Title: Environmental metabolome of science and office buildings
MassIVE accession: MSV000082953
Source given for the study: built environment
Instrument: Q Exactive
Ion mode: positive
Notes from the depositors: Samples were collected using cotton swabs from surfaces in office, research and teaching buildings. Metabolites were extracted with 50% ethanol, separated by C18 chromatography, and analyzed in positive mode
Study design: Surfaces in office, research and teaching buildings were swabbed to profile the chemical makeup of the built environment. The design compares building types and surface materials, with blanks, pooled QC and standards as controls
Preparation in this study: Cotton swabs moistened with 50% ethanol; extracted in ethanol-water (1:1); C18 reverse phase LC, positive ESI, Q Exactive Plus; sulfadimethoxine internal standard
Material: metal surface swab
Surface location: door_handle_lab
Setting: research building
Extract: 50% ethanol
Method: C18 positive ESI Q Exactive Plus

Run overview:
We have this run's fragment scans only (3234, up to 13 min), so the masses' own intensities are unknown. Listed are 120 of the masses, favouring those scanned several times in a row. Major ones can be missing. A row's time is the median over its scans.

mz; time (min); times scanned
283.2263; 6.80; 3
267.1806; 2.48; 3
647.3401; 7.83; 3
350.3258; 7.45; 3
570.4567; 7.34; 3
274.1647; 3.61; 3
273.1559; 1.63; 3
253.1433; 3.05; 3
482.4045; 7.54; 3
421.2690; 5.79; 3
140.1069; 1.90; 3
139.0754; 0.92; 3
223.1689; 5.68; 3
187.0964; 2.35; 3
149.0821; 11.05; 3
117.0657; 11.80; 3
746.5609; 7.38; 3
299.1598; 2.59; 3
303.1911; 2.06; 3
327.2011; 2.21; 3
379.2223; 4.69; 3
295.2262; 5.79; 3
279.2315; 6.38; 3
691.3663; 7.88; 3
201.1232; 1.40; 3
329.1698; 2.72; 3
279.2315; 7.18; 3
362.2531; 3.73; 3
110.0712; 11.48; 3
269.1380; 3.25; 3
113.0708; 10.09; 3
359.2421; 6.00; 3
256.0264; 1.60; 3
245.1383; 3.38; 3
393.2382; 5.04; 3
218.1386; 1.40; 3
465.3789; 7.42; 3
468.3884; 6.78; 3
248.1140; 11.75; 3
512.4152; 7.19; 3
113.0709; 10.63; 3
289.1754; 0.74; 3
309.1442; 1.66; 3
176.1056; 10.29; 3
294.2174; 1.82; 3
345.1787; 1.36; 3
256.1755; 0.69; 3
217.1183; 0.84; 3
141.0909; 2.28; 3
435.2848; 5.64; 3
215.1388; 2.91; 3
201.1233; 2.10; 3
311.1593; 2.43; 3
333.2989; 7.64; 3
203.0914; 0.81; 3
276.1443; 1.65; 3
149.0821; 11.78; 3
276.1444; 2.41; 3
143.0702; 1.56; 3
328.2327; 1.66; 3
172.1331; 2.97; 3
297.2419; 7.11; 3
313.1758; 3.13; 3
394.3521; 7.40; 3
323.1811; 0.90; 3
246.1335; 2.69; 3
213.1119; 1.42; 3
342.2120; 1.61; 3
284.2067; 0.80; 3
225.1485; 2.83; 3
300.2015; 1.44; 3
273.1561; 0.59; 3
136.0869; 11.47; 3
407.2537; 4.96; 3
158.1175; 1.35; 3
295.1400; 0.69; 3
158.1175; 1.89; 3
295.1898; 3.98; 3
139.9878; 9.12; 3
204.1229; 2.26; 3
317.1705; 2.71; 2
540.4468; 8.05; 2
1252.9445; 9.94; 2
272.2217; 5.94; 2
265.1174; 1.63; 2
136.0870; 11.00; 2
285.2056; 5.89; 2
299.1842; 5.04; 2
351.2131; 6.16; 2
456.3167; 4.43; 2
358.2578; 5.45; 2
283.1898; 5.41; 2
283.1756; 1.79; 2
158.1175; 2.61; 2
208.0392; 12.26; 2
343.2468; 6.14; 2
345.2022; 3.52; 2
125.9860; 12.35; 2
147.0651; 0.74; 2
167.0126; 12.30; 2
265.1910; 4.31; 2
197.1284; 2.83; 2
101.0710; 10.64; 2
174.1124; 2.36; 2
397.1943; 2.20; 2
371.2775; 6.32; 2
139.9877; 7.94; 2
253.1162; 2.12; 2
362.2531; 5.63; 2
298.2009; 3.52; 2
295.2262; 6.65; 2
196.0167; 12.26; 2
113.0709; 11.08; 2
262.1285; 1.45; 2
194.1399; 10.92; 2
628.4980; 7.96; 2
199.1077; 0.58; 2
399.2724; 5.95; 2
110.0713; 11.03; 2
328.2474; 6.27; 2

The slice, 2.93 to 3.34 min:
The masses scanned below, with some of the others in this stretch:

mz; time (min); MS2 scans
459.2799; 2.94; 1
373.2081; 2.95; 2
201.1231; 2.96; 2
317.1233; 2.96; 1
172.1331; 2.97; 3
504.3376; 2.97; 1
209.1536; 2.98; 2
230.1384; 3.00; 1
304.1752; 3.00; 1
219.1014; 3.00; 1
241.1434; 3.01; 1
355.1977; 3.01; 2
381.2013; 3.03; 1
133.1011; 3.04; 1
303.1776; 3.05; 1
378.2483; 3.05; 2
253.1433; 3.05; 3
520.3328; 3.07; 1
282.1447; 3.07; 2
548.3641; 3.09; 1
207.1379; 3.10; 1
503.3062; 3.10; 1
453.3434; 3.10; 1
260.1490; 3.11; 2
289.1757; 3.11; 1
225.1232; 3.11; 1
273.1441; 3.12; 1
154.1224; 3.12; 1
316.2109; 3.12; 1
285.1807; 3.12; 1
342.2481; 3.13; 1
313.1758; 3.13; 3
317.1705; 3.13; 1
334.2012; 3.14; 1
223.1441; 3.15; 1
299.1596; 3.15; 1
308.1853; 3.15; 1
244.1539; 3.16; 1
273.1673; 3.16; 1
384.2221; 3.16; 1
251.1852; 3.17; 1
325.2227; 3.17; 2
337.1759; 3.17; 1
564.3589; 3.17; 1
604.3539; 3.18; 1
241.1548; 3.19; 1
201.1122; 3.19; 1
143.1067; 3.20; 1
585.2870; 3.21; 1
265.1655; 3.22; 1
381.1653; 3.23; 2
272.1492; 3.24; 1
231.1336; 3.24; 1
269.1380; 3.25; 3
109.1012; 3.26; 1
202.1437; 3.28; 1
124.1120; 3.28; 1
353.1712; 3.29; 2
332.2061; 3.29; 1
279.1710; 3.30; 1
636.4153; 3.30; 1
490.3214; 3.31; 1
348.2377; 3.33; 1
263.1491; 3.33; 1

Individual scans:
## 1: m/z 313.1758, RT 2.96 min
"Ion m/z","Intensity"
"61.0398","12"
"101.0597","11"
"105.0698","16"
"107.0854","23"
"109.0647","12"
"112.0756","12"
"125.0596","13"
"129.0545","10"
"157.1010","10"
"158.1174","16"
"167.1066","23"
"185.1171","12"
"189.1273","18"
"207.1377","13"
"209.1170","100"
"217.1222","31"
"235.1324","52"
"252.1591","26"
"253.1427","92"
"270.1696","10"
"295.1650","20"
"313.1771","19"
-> Formula C15H24N2O5 ([M+H]+), rings plus double bonds: 5. No structure assigned.
Peak formulas, by exact mass: 101.0597 C5H9O2+ | 105.0698 C8H9+ | 107.0854 C8H11+ | 109.0647 C7H9O+ | 112.0756 C6H10NO+ | 125.0596 C7H9O2+ | 129.0545 C6H9O3+ | 157.1010 C12H13+ | 158.1174 C8H16NO2+ | 167.1066 C10H15O2+ | 185.1171 C10H17O3+ | 189.1273 C13H17O+ | 207.1377 C13H19O2+ | 209.1170 C12H17O3+ | 217.1222 C14H17O2+ | 235.1324 C14H19O3+ (CH6N2O2 lost) | 252.1591 C14H22NO3+ (CH3NO2 lost) | 253.1427 C14H21O4+ (CH4N2O lost) | 270.1696 C14H24NO4+ (HNCO lost) | 295.1650 C15H23N2O4+ (H2O lost) | 313.1771 C15H25N2O5+ precursor

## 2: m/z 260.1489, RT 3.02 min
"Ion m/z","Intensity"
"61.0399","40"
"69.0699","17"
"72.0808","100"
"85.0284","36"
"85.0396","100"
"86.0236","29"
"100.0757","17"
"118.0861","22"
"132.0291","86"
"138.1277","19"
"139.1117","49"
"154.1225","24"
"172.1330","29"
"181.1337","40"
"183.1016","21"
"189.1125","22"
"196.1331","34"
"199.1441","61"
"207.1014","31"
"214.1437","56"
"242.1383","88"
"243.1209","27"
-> C12H22NO5+; most likely C12H21NO5 as [M+H]+. No structure assigned. Likely class: Carboxylic acids and derivatives.
Peak formulas, by exact mass: 69.0699 C5H9+ | 72.0808 C4H10N+ | 85.0284 C4H5O2+ | 86.0236 C3H4NO2+ | 100.0757 C5H10NO+ | 118.0861 C5H12NO2+ | 132.0291 C4H6NO4+ | 138.1277 C9H16N+ | 139.1117 C9H15O+ | 154.1225 C9H16NO+ | 172.1330 C9H18NO2+ (C3H4O3 lost) | 183.1016 C10H15O3+ (C2H7NO2 lost) | 189.1125 C9H17O4+ (C3H5NO lost) | 196.1331 C11H18NO2+ (CH2O2 + H2O lost) | 207.1014 C12H15O3+ (2 H2O + NH3 lost) | 214.1437 C11H20NO3+ (CH2O2 lost) | 242.1383 C12H20NO4+ (H2O lost)

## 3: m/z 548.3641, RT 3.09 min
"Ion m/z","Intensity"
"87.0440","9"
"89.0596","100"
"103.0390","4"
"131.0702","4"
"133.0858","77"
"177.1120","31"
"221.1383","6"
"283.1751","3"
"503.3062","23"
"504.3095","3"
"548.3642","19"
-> C24H54NO12+; most likely C24H50O12 as [M+NH4]+. No structure assigned. Likely class: Organooxygen compounds.
Candidates for C24H50O12 [M+NH4]+, with the chance of each: CCOCCOCCOCCOCCOCCOCCOCCOCCOCCOCCOCCO (in silico) 0.13 | none of these 0.87
Peak formulas, by exact mass: 87.0440 C4H7O2+ | 89.0596 C4H9O2+ | 103.0390 C4H7O3+ | 131.0702 C6H11O3+ | 133.0858 C6H13O3+ | 177.1120 C8H17O4+ | 221.1383 C10H21O5+ | 503.3062 C22H47O12+ (C2H7N lost) | 548.3642 C24H54NO12+ precursor

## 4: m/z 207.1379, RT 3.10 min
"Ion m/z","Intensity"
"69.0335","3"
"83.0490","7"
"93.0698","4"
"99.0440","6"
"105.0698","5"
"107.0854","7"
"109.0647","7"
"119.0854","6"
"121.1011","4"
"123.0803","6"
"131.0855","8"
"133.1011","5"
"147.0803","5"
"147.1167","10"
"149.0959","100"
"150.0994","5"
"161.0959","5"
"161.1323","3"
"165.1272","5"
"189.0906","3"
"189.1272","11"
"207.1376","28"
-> Composition C13H19O2+; not identified further.
Peak formulas, by exact mass: 83.0490 C5H7O+ | 99.0440 C5H7O2+ | 105.0698 C8H9+ | 107.0854 C8H11+ | 109.0647 C7H9O+ (C6H10O lost) | 119.0854 C9H11+ (C4H8O2 lost) | 121.1011 C9H13+ (C4H6O2 lost) | 123.0803 C8H11O+ (C5H8O lost) | 131.0855 C10H11+ (C3H8O2 lost) | 133.1011 C10H13+ (C3H6O2 lost) | 147.0803 C10H11O+ (C3H8O lost) | 147.1167 C11H15+ (C2H4O2 lost) | 149.0959 C10H13O+ (C3H6O lost) | 161.0959 C11H13O+ (C2H6O lost) | 165.1272 C11H17O+ (C2H2O lost) | 189.1272 C13H17O+ (H2O lost) | 207.1376 C13H19O2+ precursor

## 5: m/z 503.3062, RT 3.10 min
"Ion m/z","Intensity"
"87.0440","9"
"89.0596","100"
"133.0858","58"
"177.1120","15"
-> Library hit: undecaethylene glycol; C22H46O12; [M+H]+; OCCOCCOCCOCCOCCOCCOCCOCCOCCOCCOCCO. (Organic oxygen compounds / Organooxygen compounds).
Peak formulas, by exact mass: 87.0440 C4H7O2+ | 89.0596 C4H9O2+ from *CCOCCO | 133.0858 C6H13O3+ from *CCOCCOCCO | 177.1120 C8H17O4+ from *CCOCCOCCOCCO

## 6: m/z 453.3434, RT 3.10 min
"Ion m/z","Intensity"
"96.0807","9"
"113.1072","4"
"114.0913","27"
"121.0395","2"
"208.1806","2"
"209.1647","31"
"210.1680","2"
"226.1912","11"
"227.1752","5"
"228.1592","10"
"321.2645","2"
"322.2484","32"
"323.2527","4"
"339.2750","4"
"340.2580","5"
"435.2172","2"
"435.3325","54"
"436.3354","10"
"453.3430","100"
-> Composition C24H45N4O4+; not identified further. Likely class: Lactams.
Peak formulas, by exact mass: 96.0807 C6H10N+ | 113.1072 C6H13N2+ | 114.0913 C6H12NO+ | 208.1806 C12H22N3+ | 209.1647 C12H21N2O+ | 226.1912 C12H24N3O+ | 227.1752 C12H23N2O2+ | 228.1592 C12H22NO3+ | 322.2484 C18H32N3O2+ | 339.2750 C18H35N4O2+ | 340.2580 C18H34N3O3+ | 435.3325 C24H43N4O3+ (H2O lost) | 453.3430 C24H45N4O4+ precursor

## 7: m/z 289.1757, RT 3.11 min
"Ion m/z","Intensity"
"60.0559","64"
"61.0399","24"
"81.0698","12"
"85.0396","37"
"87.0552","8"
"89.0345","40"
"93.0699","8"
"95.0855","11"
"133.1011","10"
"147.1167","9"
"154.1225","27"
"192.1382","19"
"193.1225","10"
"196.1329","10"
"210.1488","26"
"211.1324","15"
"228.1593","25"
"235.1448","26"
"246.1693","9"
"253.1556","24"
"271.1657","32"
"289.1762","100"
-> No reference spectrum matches. No formula scored well. Mass differences fit H2O to 271.1657, 2 H2O to 253.1556, HNCO to 246.1693, 3 H2O to 235.1448. Low-mass fragments fit 154.1225 C9H16NO+, 147.1167 C11H15+, 133.1011 C10H13+, 95.0855 C7H11+, 93.0699 C7H9+, 87.0552 C3H7N2O+, 85.0396 C3H5N2O+, 81.0698 C6H9+.

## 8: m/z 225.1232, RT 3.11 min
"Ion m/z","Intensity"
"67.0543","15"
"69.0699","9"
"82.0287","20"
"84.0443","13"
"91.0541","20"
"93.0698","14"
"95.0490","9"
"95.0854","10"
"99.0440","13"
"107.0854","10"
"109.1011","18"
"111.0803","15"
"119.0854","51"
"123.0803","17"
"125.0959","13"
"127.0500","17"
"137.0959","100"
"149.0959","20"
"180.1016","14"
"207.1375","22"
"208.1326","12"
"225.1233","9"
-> Best ion formula, uncertain: C11H17N2O3+.
Candidates for C11H16N2O3 [M+H]+, with the chance of each: Butalbital, C=CCC1(CC(C)C)C(=O)NC(=O)NC1=O 0.35 | Talbutal, C=CCC1(C(C)CC)C(=O)NC(=O)NC1=O 0.07 | Vinbarbital, CCC=C(C)C1(CC)C(=O)NC(=O)NC1=O 0.06 | none of these 0.52
Peak formulas, by exact mass: 67.0543 C5H7+ | 69.0699 C5H9+ | 82.0287 C4H4NO+ | 84.0443 C4H6NO+ | 91.0541 C7H7+ | 93.0698 C7H9+ | 95.0490 C6H7O+ | 95.0854 C7H11+ | 99.0440 C5H7O2+ | 107.0854 C8H11+ | 109.1011 C8H13+ | 111.0803 C7H11O+ | 119.0854 C9H11+ | 123.0803 C8H11O+ | 125.0959 C8H13O+ | 127.0500 C5H7N2O2+ (C6H10O lost) | 137.0959 C9H13O+ (C2H4N2O2 lost) | 149.0959 C10H13O+ (CH4N2O2 lost) | 180.1016 C10H14NO2+ (CH3NO lost) | 225.1233 C11H17N2O3+ precursor

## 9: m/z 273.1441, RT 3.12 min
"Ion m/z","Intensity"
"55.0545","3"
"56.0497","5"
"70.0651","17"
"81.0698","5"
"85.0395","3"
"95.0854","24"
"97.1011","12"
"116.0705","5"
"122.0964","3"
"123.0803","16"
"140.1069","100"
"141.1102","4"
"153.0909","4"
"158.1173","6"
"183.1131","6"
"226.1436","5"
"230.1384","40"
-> C12H21N2O5+; most likely C12H20N2O5 as [M+H]+. No structure assigned. Likely class: Carboxylic acids and derivatives.
Peak formulas, by exact mass: 56.0497 C3H6N+ | 70.0651 C4H8N+ | 81.0698 C6H9+ | 95.0854 C7H11+ | 97.1011 C7H13+ | 116.0705 C5H10NO2+ | 123.0803 C8H11O+ | 140.1069 C8H14NO+ | 158.1173 C8H16NO2+ | 183.1131 C9H15N2O2+ (C3H6O3 lost) | 230.1384 C11H20NO4+ (HNCO lost)

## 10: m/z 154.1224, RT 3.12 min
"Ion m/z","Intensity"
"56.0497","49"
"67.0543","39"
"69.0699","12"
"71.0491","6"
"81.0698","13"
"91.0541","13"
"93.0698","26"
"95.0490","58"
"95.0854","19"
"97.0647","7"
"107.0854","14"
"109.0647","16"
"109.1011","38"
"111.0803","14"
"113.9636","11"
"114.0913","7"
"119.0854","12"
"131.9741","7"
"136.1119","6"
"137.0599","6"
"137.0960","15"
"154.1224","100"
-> Composition C9H16NO+; not identified further.
Peak formulas, by exact mass: 56.0497 C3H6N+ (C6H10O lost) | 67.0543 C5H7+ (C4H9NO lost) | 69.0699 C5H9+ (C4H7NO lost) | 71.0491 C4H7O+ (C5H9N lost) | 81.0698 C6H9+ (C3H7NO lost) | 91.0541 C7H7+ | 93.0698 C7H9+ (C2H7NO lost) | 95.0490 C6H7O+ (C3H9N lost) | 95.0854 C7H11+ (C2H5NO lost) | 97.0647 C6H9O+ (C3H7N lost) | 107.0854 C8H11+ (CH5NO lost) | 109.0647 C7H9O+ (C2H7N lost) | 109.1011 C8H13+ (CH3NO lost) | 111.0803 C7H11O+ (C2H5N lost) | 114.0913 C6H12NO+ (C3H4 lost) | 119.0854 C9H11+ (H2O + NH3 lost) | 136.1119 C9H14N+ (H2O lost) | 137.0960 C9H13O+ (NH3 lost) | 154.1224 C9H16NO+ precursor

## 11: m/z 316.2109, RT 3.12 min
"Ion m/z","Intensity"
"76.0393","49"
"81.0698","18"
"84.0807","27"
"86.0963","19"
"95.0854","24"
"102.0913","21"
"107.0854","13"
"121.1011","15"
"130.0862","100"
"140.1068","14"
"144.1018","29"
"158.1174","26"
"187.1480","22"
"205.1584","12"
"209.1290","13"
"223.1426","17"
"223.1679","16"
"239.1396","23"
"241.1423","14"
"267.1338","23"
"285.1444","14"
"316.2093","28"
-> Best ion formula, uncertain: C16H30NO5+.
Peak formulas, by exact mass: 76.0393 C2H6NO2+ | 81.0698 C6H9+ | 84.0807 C5H10N+ | 86.0963 C5H12N+ | 95.0854 C7H11+ | 102.0913 C5H12NO+ | 107.0854 C8H11+ | 121.1011 C9H13+ | 130.0862 C6H12NO2+ | 140.1068 C8H14NO+ | 144.1018 C7H14NO2+ | 158.1174 C8H16NO2+ | 187.1480 C14H19+ | 205.1584 C14H21O+ | 241.1423 C13H21O4+ (C3H9NO lost) | 316.2093 C16H30NO5+ precursor

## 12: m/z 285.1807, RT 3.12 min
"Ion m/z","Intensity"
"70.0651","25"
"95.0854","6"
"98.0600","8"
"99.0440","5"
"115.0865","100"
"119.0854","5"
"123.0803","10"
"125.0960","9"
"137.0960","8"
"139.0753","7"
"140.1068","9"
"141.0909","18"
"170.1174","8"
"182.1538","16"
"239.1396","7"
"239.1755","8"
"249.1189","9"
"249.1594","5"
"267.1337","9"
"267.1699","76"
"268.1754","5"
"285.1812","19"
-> C14H25N2O4+; most likely C14H24N2O4 as [M+H]+. No structure assigned.
Peak formulas, by exact mass: 70.0651 C4H8N+ | 95.0854 C7H11+ | 98.0600 C5H8NO+ | 99.0440 C5H7O2+ | 115.0865 C5H11N2O+ | 119.0854 C9H11+ | 123.0803 C8H11O+ | 125.0960 C8H13O+ | 137.0960 C9H13O+ | 139.0753 C8H11O2+ | 140.1068 C8H14NO+ | 141.0909 C8H13O2+ | 170.1174 C9H16NO2+ | 182.1538 C11H20NO+ | 239.1396 C12H19N2O3+ (C2H6O lost) | 239.1755 C13H23N2O2+ (CH2O2 lost) | 249.1594 C14H21N2O2+ (2 H2O lost) | 267.1699 C14H23N2O3+ (H2O lost) | 285.1812 C14H25N2O4+ precursor

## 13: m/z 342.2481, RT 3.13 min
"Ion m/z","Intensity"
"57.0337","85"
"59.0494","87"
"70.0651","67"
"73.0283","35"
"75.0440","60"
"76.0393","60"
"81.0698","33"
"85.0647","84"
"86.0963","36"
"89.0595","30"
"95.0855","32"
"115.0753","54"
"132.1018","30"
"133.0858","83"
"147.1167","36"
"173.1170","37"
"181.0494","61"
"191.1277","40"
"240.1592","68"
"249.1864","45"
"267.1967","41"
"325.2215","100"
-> Composition C15H36NO7+; not identified further. A better scan would help confirm this.
Peak formulas, by exact mass: 57.0337 C3H5O+ | 59.0494 C3H7O+ | 73.0283 C3H5O2+ | 75.0440 C3H7O2+ | 81.0698 C6H9+ | 85.0647 C5H9O+ | 89.0595 C4H9O2+ | 95.0855 C7H11+ | 115.0753 C6H11O2+ | 133.0858 C6H13O3+ | 147.1167 C11H15+ | 173.1170 C9H17O3+ | 240.1592 C13H22NO3+ | 325.2215 C15H33O7+ (NH3 lost)

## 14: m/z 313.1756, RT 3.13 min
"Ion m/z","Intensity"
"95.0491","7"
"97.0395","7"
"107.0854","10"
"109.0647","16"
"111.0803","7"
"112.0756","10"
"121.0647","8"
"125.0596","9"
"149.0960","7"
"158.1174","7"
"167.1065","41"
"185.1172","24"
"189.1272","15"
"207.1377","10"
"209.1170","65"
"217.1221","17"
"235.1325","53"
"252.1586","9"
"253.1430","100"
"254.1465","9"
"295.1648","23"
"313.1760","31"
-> Best ion formula, uncertain: C15H25N2O5+. This ion alone may not settle the call.
Peak formulas, by exact mass: 95.0491 C6H7O+ | 97.0395 C4H5N2O+ | 107.0854 C8H11+ | 109.0647 C7H9O+ | 111.0803 C7H11O+ | 112.0756 C6H10NO+ | 121.0647 C8H9O+ | 125.0596 C7H9O2+ | 149.0960 C10H13O+ | 158.1174 C8H16NO2+ | 167.1065 C10H15O2+ | 185.1172 C10H17O3+ | 189.1272 C13H17O+ | 207.1377 C13H19O2+ | 209.1170 C12H17O3+ | 217.1221 C14H17O2+ | 235.1325 C14H19O3+ (CH6N2O2 lost) | 252.1586 C14H22NO3+ (CH3NO2 lost) | 253.1430 C14H21O4+ (CH4N2O lost) | 295.1648 C15H23N2O4+ (H2O lost) | 313.1760 C15H25N2O5+ precursor

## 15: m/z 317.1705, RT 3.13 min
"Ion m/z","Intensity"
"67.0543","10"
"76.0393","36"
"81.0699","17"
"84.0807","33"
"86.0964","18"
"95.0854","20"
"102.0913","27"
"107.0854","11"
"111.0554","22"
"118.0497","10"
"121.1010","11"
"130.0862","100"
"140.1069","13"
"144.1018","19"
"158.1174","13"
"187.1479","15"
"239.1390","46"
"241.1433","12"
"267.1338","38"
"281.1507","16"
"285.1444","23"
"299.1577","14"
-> Best ion formula, uncertain: C14H25N2O6+.
Peak formulas, by exact mass: 67.0543 C5H7+ | 76.0393 C2H6NO2+ | 81.0699 C6H9+ | 84.0807 C5H10N+ | 86.0964 C5H12N+ | 95.0854 C7H11+ | 102.0913 C5H12NO+ | 107.0854 C8H11+ | 111.0554 C5H7N2O+ | 118.0497 C4H8NO3+ | 121.1010 C9H13+ | 130.0862 C6H12NO2+ | 140.1069 C8H14NO+ | 144.1018 C7H14NO2+ | 158.1174 C8H16NO2+ | 239.1390 C12H19N2O3+ (C2H6O3 lost) | 267.1338 C13H19N2O4+ | 285.1444 C13H21N2O5+ (CH4O lost)

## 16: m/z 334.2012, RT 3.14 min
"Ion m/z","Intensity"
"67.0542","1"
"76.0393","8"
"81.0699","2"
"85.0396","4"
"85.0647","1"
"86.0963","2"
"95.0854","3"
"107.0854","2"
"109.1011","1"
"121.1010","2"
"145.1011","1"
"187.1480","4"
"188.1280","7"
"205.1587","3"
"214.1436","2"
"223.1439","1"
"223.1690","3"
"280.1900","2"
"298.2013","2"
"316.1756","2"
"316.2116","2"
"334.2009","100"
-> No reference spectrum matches. No formula scored well. Mass differences fit C5H7NO3 to 205.1587. Low-mass fragments fit 145.1011 C11H13+, 121.1010 C9H13+, 109.1011 C8H13+, 107.0854 C8H11+, 95.0854 C7H11+, 86.0963 C5H12N+, 85.0647 C5H9O+, 85.0396 C3H5N2O+, 81.0699 C6H9+, 76.0393 C2H6NO2+, 67.0542 C5H7+. Commonly read as 86.0963 (leucine or isoleucine immonium), though other structures fit.

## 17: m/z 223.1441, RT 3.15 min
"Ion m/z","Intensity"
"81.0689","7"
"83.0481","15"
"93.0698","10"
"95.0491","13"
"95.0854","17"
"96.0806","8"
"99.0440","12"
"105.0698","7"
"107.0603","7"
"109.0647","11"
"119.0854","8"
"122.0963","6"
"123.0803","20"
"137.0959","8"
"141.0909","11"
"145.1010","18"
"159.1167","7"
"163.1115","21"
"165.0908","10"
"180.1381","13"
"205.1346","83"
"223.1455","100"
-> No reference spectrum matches. No formula scored well. Mass differences fit H2O to 205.1346, HNCO to 180.1381. Low-mass fragments fit 163.1115 C11H15O+, 159.1167 C12H15+, 145.1010 C11H13+, 141.0909 C8H13O2+, 137.0959 C9H13O+, 123.0803 C8H11O+, 122.0963 C8H12N+, 119.0854 C9H11+, 109.0647 C7H9O+, 107.0603 C6H7N2+, 105.0698 C8H9+, 99.0440 C5H7O2+, 96.0806 C6H10N+, 95.0854 C7H11+, 95.0491 C6H7O+, 93.0698 C7H9+.

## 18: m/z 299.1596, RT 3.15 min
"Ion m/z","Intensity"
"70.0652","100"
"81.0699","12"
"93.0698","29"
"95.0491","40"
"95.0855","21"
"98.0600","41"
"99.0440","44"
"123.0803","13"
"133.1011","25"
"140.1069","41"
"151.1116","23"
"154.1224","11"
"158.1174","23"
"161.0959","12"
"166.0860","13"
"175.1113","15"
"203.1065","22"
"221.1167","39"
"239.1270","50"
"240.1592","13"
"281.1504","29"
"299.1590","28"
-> C14H23N2O5+; most likely C14H22N2O5 as [M+H]+. No structure assigned.
Peak formulas, by exact mass: 70.0652 C4H8N+ | 81.0699 C6H9+ | 93.0698 C7H9+ | 95.0491 C6H7O+ | 95.0855 C7H11+ | 98.0600 C5H8NO+ | 99.0440 C5H7O2+ | 123.0803 C8H11O+ | 133.1011 C10H13+ | 140.1069 C8H14NO+ | 151.1116 C10H15O+ | 154.1224 C9H16NO+ | 158.1174 C8H16NO2+ | 161.0959 C11H13O+ | 166.0860 C9H12NO2+ | 175.1113 C12H15O+ | 203.1065 C13H15O2+ | 221.1167 C13H17O3+ (CH6N2O2 lost) | 239.1270 C13H19O4+ (CH4N2O lost) | 240.1592 C13H22NO3+ (CHNO2 lost) | 281.1504 C14H21N2O4+ (H2O lost) | 299.1590 C14H23N2O5+ precursor

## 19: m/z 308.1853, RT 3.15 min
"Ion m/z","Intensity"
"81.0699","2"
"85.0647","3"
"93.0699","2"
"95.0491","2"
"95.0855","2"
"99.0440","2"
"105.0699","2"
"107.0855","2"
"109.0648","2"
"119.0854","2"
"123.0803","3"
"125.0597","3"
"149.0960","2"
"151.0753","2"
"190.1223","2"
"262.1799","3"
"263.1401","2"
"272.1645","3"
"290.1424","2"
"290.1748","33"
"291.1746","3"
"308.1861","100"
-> C17H26NO4+; most likely C17H25NO4 as [M+H]+. No structure assigned.
Candidates for C17H25NO4 [M+H]+, with the chance of each: CCC1C2OC(=O)C(C)C2C23CCN4CCCCC1(O2)C43O 0.05 | CC1OC2C(C)C(=O)OC2C1C1CCCCN2C(=O)CCC12 0.05 | CC(C)C1(O)C2C(=O)OC1C13OCCN1CC1CCC2C13C 0.03 | CC(C)C1C2C(=O)OC1C13OCCN1CC1CCC2(O)C13C 0.03 | none of these 0.84
Peak formulas, by exact mass: 81.0699 C6H9+ | 85.0647 C5H9O+ | 93.0699 C7H9+ | 95.0491 C6H7O+ | 95.0855 C7H11+ | 99.0440 C5H7O2+ | 105.0699 C8H9+ | 107.0855 C8H11+ | 109.0648 C7H9O+ | 119.0854 C9H11+ | 123.0803 C8H11O+ | 125.0597 C7H9O2+ | 149.0960 C10H13O+ | 151.0753 C9H11O2+ | 190.1223 C12H16NO+ | 262.1799 C16H24NO2+ (CH2O2 lost) | 272.1645 C17H22NO2+ (2 H2O lost) | 290.1748 C17H24NO3+ (H2O lost) | 308.1861 C17H26NO4+ precursor

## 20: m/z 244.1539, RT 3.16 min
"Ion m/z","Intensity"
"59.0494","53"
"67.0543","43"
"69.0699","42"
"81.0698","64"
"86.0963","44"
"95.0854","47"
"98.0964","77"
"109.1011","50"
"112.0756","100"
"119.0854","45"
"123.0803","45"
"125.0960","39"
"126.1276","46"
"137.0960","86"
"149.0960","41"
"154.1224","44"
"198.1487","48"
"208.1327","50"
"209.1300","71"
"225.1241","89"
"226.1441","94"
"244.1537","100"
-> Composition C12H22NO4+; not identified further.
Peak formulas, by exact mass: 59.0494 C3H7O+ | 67.0543 C5H7+ | 69.0699 C5H9+ | 81.0698 C6H9+ | 86.0963 C5H12N+ | 95.0854 C7H11+ | 98.0964 C6H12N+ | 109.1011 C8H13+ | 112.0756 C6H10NO+ | 119.0854 C9H11+ | 123.0803 C8H11O+ | 125.0960 C8H13O+ | 126.1276 C8H16N+ | 137.0960 C9H13O+ | 149.0960 C10H13O+ | 154.1224 C9H16NO+ (C3H6O3 lost) | 198.1487 C11H20NO2+ (CH2O2 lost) | 208.1327 C12H18NO2+ (2 H2O lost) | 226.1441 C12H20NO3+ (H2O lost) | 244.1537 C12H22NO4+ precursor

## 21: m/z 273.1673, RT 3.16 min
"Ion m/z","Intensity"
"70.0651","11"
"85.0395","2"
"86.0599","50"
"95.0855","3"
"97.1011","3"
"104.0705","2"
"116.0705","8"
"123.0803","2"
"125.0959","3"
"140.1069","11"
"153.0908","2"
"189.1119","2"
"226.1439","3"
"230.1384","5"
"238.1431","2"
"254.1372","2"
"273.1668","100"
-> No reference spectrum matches. No formula scored well. Low-mass fragments fit 140.1069 C8H14NO+, 97.1011 C7H13+, 95.0855 C7H11+, 86.0599 C4H8NO+, 70.0651 C4H8N+. Commonly read as 70.0651 (proline immonium), though other structures fit.

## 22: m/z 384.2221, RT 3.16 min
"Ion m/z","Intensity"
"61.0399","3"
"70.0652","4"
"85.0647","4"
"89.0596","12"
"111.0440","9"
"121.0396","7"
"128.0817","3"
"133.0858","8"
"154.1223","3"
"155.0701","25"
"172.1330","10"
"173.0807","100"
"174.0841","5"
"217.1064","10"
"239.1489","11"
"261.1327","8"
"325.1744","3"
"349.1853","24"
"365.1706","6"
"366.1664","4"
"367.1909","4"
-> C16H34NO9+; most likely C16H30O9 as [M+NH4]+. No structure assigned.
Candidates for C16H30O9 [M+NH4]+, with the chance of each: O=C(O)CCCCC(=O)OCCOCCOCCOCCOCCO 0.52 | none of these 0.48
Peak formulas, by exact mass: 85.0647 C5H9O+ | 89.0596 C4H9O2+ | 111.0440 C6H7O2+ | 133.0858 C6H13O3+ | 155.0701 C8H11O3+ | 172.1330 C9H18NO2+ | 173.0807 C8H13O4+ | 239.1489 C10H23O6+ | 349.1853 C16H29O8+ (H2O + NH3 lost)

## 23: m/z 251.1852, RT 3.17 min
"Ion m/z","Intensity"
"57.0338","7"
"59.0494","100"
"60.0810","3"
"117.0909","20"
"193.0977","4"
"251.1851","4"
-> [M+H]+ of C12H26O5; best candidate, uncertain: Tetrapropylene glycol, CC(O)COC(C)COC(C)COC(C)CO. Likely class: Organooxygen compounds.
Candidates for C12H26O5 [M+H]+, with the chance of each: Tetrapropylene glycol, CC(O)COC(C)COC(C)COC(C)CO 0.51 | CC(O)COCC(C)OC(C)COCC(C)O 0.07 | 1-[2-[2-(2-hydroxypropoxy)propoxy]propoxy]propan-2-ol, CC(O)COCC(C)OCC(C)OCC(C)O 0.06 | 3-[3-[3-(3-hydroxypropoxy)propoxy]propoxy]propan-1-ol, OCCCOCCCOCCCOCCCO 0.04 | none of these 0.32
Peak formulas, by exact mass: 57.0338 C3H5O+ | 59.0494 C3H7O+ | 117.0909 C6H13O2+ | 251.1851 C12H27O5+ precursor

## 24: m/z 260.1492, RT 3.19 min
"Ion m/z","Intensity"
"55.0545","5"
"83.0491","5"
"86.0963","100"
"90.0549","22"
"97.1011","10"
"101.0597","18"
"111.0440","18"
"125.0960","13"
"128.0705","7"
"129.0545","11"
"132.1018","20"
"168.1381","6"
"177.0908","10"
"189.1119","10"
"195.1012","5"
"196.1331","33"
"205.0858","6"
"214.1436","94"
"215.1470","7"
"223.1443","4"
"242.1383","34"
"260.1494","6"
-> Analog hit: 2-(3-carboxypropanoylamino)-3-methylpentanoic acid | CCC(C)C(N=C(O)CCC(=O)O)C(=O)O | [M+H]+ | delta +28.0313 | +C2H4. That gives C12H21NO5 ([M+H]+). The formula is firmer than the structure.
Peak formulas, by exact mass: 83.0491 C5H7O+ | 86.0963 C5H12N+ | 97.1011 C7H13+ | 101.0597 C5H9O2+ | 125.0960 C8H13O+ | 128.0705 C6H10NO2+ | 129.0545 C6H9O3+ | 132.1018 C6H14NO2+ | 196.1331 C11H18NO2+ (CH2O2 + H2O lost) | 214.1436 C11H20NO3+ (CH2O2 lost) | 242.1383 C12H20NO4+ (H2O lost) | 260.1494 C12H22NO5+ precursor

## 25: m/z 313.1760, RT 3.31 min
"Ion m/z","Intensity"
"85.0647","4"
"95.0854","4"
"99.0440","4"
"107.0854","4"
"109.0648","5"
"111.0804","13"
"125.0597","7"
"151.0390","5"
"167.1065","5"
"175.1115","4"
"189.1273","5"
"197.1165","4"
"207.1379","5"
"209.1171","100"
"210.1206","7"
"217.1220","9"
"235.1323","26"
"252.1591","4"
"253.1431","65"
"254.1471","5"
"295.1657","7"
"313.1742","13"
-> Best ion formula, uncertain: C15H25N2O5+. This ion alone may not settle the call.
Peak formulas, by exact mass: 99.0440 C5H7O2+ | 109.0648 C7H9O+ | 111.0804 C7H11O+ | 125.0597 C7H9O2+ | 151.0390 C8H7O3+ | 167.1065 C10H15O2+ | 189.1273 C13H17O+ | 197.1165 C11H17O3+ | 207.1379 C13H19O2+ | 209.1171 C12H17O3+ | 217.1220 C14H17O2+ | 235.1323 C14H19O3+ (CH6N2O2 lost) | 252.1591 C14H22NO3+ (CH3NO2 lost) | 253.1431 C14H21O4+ (CH4N2O lost) | 295.1657 C15H23N2O4+ (H2O lost) | 313.1742 C15H25N2O5+ precursor

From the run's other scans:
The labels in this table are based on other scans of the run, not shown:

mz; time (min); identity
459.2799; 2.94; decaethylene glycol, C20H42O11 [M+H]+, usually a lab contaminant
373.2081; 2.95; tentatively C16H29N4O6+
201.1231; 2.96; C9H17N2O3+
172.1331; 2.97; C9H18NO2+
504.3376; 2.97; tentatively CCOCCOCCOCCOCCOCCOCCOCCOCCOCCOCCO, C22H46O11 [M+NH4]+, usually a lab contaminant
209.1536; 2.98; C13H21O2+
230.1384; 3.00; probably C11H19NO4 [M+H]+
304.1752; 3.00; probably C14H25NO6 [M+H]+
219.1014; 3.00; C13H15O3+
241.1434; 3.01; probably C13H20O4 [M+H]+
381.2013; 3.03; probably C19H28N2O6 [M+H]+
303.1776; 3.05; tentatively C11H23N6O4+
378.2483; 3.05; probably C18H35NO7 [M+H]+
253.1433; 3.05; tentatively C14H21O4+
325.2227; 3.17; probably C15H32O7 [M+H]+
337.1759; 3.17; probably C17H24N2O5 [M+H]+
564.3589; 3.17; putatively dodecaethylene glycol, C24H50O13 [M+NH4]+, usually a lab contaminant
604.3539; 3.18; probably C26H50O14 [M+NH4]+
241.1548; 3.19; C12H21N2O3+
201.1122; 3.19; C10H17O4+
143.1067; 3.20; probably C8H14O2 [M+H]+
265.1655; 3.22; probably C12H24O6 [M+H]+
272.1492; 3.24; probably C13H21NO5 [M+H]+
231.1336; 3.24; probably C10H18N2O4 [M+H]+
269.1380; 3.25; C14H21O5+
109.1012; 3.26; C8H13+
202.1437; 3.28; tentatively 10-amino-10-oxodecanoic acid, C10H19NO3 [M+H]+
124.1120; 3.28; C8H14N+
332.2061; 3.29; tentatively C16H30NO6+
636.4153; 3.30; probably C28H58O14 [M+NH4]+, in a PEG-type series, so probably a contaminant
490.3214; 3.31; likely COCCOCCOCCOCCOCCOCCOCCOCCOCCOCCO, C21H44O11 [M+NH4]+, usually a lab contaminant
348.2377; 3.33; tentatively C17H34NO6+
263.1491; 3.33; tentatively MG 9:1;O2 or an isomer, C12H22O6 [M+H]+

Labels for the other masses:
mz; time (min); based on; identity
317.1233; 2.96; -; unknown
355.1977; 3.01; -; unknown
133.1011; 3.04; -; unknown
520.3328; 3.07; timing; probably [M+NH4]+ of the molecule that gives 503.3062 (putatively undecaethylene glycol), usually a lab contaminant
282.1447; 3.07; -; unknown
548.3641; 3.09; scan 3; probably C24H50O12 [M+NH4]+, in a PEG-type series, so probably a contaminant
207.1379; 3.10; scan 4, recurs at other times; C13H19O2+ (perhaps background, or a peak's tail)
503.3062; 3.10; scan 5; putatively undecaethylene glycol, C22H46O12 [M+H]+, usually a lab contaminant
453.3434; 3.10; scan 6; C24H45N4O4+
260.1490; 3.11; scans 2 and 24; probably C12H21NO5 [M+H]+
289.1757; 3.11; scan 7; unknown
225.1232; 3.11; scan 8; tentatively C11H17N2O3+
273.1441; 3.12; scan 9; probably C12H20N2O5 [M+H]+
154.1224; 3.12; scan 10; C9H16NO+
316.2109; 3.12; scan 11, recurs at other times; tentatively C16H30NO5+ (perhaps background, or a peak's tail)
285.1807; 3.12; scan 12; probably C14H24N2O4 [M+H]+
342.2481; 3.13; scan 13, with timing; probably [M+NH4]+ of the molecule that gives 325.2227 (C15H32O7)
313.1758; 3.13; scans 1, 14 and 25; probably C15H24N2O5 [M+H]+
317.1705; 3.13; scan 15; tentatively C14H25N2O6+
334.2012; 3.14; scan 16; unknown
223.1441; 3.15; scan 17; unknown
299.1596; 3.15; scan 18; probably C14H22N2O5 [M+H]+
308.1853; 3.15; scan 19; probably C17H25NO4 [M+H]+
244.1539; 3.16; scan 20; C12H22NO4+
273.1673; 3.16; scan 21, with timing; probably [M+Na]+ of the molecule that gives 251.1852 (tentatively Tetrapropylene glycol), usually a lab contaminant
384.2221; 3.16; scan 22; probably C16H30O9 [M+NH4]+
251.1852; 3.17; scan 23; tentatively Tetrapropylene glycol, C12H26O5 [M+H]+, usually a lab contaminant
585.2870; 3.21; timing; probably [M+K]+ of the molecule that gives 564.3589 (putatively dodecaethylene glycol), usually a lab contaminant
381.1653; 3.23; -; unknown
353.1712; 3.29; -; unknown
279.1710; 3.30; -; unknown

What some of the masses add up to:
- At 3.10 min, 2 masses probably come from one molecule, putatively undecaethylene glycol (C22H46O12), usually a lab contaminant: 503.3062 [M+H]+ and 520.3328 [M+NH4]+.
- At 3.17 min, 2 masses probably come from one molecule, tentatively Tetrapropylene glycol (C12H26O5), usually a lab contaminant: 251.1852 [M+H]+ and 273.1673 [M+Na]+.
- At 3.17 min, 2 masses probably come from one molecule, C15H32O7: 325.2227 [M+H]+ and 342.2481 [M+NH4]+.
- At 3.17 min, 2 masses probably come from one molecule, putatively dodecaethylene glycol (C24H50O13), usually a lab contaminant: 564.3589 [M+NH4]+ and 585.2870 [M+K]+.